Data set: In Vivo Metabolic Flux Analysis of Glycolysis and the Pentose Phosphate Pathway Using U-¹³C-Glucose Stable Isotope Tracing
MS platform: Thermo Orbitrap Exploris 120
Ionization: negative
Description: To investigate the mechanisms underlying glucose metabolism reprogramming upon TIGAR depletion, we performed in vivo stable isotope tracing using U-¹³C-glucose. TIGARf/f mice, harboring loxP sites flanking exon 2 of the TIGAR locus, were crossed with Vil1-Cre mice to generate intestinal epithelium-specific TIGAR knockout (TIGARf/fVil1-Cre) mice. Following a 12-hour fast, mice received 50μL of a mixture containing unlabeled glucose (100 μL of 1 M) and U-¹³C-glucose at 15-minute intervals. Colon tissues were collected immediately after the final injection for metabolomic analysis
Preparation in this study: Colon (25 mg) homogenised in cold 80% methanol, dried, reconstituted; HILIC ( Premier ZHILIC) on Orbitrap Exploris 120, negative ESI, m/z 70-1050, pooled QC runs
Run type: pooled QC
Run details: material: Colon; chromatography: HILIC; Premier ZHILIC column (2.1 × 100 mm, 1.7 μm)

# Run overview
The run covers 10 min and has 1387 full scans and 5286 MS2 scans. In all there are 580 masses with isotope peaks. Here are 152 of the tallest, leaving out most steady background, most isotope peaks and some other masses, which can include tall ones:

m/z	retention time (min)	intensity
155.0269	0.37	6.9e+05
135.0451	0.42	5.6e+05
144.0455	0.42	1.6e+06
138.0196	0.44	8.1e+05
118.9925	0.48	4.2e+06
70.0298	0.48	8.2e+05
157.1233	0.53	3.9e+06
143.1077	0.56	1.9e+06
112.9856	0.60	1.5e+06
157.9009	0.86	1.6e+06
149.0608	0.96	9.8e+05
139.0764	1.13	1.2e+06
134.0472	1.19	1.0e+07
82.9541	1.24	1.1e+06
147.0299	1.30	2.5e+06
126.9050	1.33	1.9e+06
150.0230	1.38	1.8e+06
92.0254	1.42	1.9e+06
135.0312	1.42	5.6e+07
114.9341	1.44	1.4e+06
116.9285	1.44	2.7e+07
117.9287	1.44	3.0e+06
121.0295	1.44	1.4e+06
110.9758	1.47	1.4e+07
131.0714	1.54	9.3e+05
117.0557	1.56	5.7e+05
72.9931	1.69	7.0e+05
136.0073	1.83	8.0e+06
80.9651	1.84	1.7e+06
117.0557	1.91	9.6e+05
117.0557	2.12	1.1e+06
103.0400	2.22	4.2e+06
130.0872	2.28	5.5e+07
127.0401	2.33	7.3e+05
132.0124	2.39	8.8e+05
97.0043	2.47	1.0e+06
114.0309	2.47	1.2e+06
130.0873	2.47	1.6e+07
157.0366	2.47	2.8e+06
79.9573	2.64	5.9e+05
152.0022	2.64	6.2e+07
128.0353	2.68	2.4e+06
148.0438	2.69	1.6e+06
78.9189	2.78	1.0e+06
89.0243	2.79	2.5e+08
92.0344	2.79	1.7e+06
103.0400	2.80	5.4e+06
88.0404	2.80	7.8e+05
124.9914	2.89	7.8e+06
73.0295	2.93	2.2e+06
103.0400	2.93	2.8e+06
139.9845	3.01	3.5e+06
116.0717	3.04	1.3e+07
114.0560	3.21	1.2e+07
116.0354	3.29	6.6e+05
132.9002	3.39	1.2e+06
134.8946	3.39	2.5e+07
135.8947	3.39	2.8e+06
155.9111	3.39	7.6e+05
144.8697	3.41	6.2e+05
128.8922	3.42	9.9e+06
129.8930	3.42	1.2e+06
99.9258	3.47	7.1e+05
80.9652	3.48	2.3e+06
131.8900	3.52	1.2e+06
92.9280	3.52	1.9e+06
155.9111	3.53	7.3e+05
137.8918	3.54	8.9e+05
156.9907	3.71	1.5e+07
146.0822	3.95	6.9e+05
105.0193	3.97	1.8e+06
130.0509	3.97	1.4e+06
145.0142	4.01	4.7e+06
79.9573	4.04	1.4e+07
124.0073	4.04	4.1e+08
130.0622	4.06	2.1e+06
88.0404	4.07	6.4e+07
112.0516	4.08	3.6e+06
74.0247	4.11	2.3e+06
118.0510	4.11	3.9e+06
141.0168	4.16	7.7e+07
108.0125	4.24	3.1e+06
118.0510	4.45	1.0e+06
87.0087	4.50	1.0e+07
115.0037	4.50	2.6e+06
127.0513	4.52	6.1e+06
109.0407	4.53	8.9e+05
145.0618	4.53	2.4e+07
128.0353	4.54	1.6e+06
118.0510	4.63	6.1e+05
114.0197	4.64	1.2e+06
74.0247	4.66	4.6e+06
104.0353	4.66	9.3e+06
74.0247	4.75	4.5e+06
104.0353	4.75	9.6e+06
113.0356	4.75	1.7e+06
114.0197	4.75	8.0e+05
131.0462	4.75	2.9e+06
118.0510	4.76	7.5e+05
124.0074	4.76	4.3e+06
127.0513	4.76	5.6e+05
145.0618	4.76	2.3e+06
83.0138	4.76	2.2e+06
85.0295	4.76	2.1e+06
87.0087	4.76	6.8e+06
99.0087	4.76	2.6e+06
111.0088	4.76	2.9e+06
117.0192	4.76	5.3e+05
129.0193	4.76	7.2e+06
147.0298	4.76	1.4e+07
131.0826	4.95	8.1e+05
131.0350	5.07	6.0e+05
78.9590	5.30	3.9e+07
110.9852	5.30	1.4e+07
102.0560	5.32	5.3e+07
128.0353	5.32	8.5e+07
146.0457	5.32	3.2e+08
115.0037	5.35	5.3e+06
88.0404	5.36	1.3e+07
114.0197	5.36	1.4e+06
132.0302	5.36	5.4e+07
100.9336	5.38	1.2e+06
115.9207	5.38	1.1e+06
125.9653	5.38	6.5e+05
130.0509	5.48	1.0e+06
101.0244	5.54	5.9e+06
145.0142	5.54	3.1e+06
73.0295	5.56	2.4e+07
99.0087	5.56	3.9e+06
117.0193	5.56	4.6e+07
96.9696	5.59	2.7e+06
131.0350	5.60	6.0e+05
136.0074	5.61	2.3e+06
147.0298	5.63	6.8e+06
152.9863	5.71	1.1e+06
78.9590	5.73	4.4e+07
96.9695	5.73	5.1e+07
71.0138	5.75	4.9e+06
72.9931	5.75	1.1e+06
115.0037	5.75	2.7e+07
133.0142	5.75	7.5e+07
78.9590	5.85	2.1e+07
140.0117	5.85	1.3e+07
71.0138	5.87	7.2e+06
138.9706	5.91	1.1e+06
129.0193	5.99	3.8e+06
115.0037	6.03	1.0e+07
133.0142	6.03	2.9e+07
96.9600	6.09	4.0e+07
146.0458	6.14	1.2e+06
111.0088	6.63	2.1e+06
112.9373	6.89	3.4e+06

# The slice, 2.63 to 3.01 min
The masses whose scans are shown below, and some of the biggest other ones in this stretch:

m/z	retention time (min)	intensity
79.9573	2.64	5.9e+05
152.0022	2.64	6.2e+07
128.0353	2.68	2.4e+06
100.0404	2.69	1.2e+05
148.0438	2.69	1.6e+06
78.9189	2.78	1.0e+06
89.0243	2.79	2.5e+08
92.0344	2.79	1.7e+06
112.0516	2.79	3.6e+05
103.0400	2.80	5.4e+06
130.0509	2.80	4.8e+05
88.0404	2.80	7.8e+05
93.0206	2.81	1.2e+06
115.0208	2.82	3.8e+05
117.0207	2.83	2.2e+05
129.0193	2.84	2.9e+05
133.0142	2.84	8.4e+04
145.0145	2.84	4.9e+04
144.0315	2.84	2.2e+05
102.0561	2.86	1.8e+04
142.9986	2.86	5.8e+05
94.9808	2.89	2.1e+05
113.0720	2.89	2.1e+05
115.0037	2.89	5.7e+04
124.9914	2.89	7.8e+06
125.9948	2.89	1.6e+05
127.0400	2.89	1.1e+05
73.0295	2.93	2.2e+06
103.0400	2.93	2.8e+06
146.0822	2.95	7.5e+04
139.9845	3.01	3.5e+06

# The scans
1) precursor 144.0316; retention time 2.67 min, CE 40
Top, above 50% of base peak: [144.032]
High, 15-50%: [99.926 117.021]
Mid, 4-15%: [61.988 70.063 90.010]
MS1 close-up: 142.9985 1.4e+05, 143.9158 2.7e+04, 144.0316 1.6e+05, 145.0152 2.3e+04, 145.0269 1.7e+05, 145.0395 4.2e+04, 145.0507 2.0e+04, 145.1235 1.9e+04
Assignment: Best ion formula, uncertain: C6H2N5-.

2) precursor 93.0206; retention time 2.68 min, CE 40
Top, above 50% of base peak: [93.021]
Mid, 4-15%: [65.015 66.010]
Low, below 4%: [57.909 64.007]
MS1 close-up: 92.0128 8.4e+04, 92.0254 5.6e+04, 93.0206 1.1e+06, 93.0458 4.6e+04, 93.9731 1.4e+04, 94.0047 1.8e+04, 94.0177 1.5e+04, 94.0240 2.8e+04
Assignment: C3HN4-; most likely C3H2N4 as [M-H]-. No structure assigned.

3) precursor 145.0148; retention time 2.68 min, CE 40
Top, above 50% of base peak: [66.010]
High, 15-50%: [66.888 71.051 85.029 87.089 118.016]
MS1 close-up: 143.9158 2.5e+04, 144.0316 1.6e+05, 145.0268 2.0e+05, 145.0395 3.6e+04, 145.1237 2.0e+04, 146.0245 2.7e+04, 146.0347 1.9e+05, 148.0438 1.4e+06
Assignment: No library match. Formula: undetermined. By mass alone: 85.029 C4H5O2-. The spectrum may be mixed.

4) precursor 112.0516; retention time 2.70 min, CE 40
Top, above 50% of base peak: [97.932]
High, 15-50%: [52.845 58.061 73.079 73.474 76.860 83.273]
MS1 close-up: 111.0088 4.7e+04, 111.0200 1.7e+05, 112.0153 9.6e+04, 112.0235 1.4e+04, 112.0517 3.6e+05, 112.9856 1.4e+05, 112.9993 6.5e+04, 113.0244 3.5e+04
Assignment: Best ion formula, uncertain: C4H6N3O-. Much of the strong signal is not assigned to this ion.

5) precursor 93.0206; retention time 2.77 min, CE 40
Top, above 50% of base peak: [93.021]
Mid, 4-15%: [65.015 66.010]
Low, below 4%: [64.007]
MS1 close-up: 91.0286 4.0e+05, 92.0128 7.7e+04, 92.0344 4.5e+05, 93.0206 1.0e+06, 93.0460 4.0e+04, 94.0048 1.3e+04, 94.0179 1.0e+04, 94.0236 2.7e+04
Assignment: C3HN4-; most likely C3H2N4 as [M-H]-. No structure assigned.

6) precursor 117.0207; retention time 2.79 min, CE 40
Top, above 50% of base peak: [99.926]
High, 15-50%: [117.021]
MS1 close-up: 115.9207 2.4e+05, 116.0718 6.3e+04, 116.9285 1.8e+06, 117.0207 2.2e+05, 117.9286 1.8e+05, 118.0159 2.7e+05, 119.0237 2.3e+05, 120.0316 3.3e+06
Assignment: Ion formula C5HN4-; adduct and structure open. May be an in-source fragment. The spectrum may be mixed.

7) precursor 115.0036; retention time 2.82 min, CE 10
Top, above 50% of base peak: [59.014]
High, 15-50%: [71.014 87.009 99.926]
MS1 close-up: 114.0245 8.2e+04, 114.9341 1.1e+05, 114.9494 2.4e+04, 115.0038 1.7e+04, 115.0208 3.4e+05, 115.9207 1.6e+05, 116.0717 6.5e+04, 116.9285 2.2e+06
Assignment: C4H3O4-; most likely C4H4O4 as [M-H]-. No structure assigned. (p = 0.92).
Chance of each structure for C4H4O4 [M-H]-:
  Formylpyruvate, O=CCC(=O)C(=O)O (14%)
  formyl 2-hydroxyprop-2-enoate, C=C(O)C(=O)OC=O (14%)
  not listed (72%)
Peaks:
  87.009 = C3H3O3-
  71.014 = C3H3O2-
  59.014 = C2H3O2-

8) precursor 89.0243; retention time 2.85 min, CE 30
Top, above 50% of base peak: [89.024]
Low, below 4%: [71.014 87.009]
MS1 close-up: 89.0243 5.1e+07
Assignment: C3H5O3-; most likely C3H6O3 as [M-H]-. No structure assigned. A better scan would help confirm this. (p = 0.92).
Peaks:
  89.024 = C3H5O3- precursor
  71.014 = C3H3O2-

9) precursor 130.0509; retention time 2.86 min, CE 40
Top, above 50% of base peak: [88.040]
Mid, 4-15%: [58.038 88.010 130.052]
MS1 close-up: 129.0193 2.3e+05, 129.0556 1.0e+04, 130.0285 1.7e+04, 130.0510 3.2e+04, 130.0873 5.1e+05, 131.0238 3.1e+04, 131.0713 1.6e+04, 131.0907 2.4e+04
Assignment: Ion formula C5H8NO3-; adduct and structure open. (p = 1.00).
Peaks:
  130.052 = C5H8NO3- precursor
  88.040 = C3H6NO2-

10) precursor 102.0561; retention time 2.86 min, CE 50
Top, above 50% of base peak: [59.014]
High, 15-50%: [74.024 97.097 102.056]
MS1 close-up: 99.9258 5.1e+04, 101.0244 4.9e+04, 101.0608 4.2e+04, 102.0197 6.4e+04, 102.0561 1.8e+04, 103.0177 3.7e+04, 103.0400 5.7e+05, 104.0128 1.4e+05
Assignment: C4H8NO2-; most likely C4H9NO2 as [M-H]-. No structure assigned. (p = 0.90).
Peaks:
  102.056 = C4H8NO2- precursor
  74.024 = C2H4NO2-
  59.014 = C2H3O2-

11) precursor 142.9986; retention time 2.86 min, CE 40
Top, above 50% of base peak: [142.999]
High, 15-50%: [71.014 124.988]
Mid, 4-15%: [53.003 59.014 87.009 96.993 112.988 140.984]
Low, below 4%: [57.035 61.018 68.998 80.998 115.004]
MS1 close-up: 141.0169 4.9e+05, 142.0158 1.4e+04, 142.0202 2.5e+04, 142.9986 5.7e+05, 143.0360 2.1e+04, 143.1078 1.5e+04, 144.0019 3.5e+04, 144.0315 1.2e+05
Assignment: Ion formula C5H3O5-; adduct and structure open. (p = 1.00).
Peaks:
  142.999 = C5H3O5- precursor
  115.004 = C4H3O4-
  112.988 = C4HO4-
  96.993 = C4HO3-
  87.009 = C3H3O3-
  80.998 = C4HO2-
  71.014 = C3H3O2-
  68.998 = C3HO2-
  59.014 = C2H3O2-
  53.003 = C3HO-

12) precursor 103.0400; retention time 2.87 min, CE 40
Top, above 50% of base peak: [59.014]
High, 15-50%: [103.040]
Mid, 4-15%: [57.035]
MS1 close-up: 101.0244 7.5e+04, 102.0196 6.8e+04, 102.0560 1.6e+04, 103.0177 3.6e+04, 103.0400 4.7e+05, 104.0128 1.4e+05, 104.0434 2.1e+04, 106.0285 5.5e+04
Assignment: Ion formula C4H7O3-; adduct and structure open. (p = 1.00).
Peaks:
  103.040 = C4H7O3- precursor
  59.014 = C2H3O2-
  57.035 = C3H5O-

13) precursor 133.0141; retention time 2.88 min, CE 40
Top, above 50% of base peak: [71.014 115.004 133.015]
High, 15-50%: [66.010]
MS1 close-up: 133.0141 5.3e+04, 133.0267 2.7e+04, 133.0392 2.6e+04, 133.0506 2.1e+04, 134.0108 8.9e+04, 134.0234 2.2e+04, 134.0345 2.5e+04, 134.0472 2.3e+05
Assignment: Ion formula C4H5O5-; adduct and structure open. (p = 1.00).
Peaks:
  133.015 = C4H5O5- precursor
  115.004 = C4H3O4-
  71.014 = C3H3O2-

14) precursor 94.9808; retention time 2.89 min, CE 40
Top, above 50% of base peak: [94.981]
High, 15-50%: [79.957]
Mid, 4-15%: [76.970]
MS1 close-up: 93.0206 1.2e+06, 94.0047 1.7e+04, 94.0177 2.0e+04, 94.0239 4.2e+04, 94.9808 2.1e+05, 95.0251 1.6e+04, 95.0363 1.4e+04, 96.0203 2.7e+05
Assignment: CH3O3S-; most likely CH4O3S as [M-H]-. No structure assigned. (p = 0.99).
Chance of each structure for CH4O3S [M-H]-:
  Methanesulfonic acid, CS(=O)(=O)O (23%)
  O=[SH](O)=CO (3%)
  not listed (74%)
Peaks:
  94.981 = CH3O3S- precursor
  76.970 = CHO2S-

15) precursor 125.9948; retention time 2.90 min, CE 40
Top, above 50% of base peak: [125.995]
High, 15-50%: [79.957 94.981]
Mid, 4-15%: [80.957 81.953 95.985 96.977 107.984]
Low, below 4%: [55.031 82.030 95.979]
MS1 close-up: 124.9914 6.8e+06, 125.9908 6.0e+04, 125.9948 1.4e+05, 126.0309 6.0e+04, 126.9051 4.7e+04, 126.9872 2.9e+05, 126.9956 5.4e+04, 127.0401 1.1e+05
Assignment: [M-H]- of C2H6O4S, probably Isethionic acid, O=S(=O)(O)CCO. (p = 0.83) Likely class: Organic sulfonic acids and derivatives. What was isolated is the M+1 isotope of that ion. The spectrum may be mixed.

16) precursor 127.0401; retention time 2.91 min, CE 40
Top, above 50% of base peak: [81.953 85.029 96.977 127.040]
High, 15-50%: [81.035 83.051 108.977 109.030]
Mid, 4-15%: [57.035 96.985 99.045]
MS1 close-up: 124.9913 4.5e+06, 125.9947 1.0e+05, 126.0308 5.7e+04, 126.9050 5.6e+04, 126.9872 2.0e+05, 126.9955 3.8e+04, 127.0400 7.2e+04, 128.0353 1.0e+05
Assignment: Ion formula C6H7O3-; adduct and structure open. The spectrum may be mixed.

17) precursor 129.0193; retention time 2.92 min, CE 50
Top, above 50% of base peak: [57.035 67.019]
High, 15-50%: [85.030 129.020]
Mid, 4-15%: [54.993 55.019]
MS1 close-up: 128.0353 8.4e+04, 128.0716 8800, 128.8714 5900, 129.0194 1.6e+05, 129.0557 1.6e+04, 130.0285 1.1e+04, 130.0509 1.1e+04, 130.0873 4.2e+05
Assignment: Ion formula C5H5O4-; adduct and structure open. (p = 1.00).
Peaks:
  129.020 = C5H5O4- precursor
  85.030 = C4H5O2-
  67.019 = C4H3O-
  57.035 = C3H5O-
  55.019 = C3H3O-

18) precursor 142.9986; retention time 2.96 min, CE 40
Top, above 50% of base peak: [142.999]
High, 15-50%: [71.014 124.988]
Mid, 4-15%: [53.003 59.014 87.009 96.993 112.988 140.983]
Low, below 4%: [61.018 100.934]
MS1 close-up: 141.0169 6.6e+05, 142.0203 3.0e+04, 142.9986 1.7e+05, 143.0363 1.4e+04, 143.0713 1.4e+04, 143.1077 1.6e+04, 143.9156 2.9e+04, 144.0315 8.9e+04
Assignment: Ion formula C5H3O5-; adduct and structure open. (p = 1.00).
Peaks:
  142.999 = C5H3O5- precursor
  112.988 = C4HO4-
  96.993 = C4HO3-
  87.009 = C3H3O3-
  71.014 = C3H3O2-
  59.014 = C2H3O2-
  53.003 = C3HO-

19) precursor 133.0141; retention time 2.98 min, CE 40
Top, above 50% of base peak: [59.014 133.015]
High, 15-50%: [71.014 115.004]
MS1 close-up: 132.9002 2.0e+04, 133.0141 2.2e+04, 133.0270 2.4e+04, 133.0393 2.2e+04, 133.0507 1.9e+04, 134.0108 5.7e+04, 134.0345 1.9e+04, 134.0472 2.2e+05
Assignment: Ion formula C4H5O5-; adduct and structure open. (p = 1.00).
Peaks:
  133.015 = C4H5O5- precursor
  115.004 = C4H3O4-
  71.014 = C3H3O2-
  59.014 = C2H3O2-

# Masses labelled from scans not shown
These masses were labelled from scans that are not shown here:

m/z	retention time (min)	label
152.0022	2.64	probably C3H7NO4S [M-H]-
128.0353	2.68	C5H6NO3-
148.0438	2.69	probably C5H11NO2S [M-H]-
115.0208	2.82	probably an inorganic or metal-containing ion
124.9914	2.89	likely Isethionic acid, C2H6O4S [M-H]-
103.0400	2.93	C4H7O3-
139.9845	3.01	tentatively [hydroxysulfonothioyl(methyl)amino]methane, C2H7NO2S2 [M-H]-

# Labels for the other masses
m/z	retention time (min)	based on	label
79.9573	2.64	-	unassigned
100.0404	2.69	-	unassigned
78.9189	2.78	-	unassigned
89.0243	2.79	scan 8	probably C3H6O3 [M-H]-
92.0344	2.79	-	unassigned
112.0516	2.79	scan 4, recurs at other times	tentatively C4H6N3O- (the spectrum may be mixed) (perhaps background, or a peak's tail)
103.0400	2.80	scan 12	C4H7O3-
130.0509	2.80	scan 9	C5H8NO3-
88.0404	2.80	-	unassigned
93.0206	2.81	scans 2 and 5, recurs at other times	probably C3H2N4 [M-H]- (perhaps background, or a peak's tail)
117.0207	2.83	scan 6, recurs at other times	probably C5HN4- (the spectrum may be mixed) (perhaps background, or a peak's tail)
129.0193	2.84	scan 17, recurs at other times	C5H5O4- (perhaps background, or a peak's tail)
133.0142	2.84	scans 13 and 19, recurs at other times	C4H5O5- (perhaps background, or a peak's tail)
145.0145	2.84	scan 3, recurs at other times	unassigned (perhaps background, or a peak's tail)
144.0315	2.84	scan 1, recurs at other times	tentatively C6H2N5- (perhaps background, or a peak's tail)
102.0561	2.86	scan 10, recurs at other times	probably C4H9NO2 [M-H]- (perhaps background, or a peak's tail)
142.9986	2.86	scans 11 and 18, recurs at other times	C5H3O5- (perhaps background, or a peak's tail)
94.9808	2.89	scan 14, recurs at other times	probably CH4O3S [M-H]- (perhaps background, or a peak's tail)
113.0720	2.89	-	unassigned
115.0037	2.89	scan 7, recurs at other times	probably C4H4O4 [M-H]- (perhaps background, or a peak's tail)
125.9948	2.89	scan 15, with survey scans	probably an isotope peak of 124.9914
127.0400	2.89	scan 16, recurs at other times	probably C6H7O3- (the spectrum may be mixed) (perhaps background, or a peak's tail)
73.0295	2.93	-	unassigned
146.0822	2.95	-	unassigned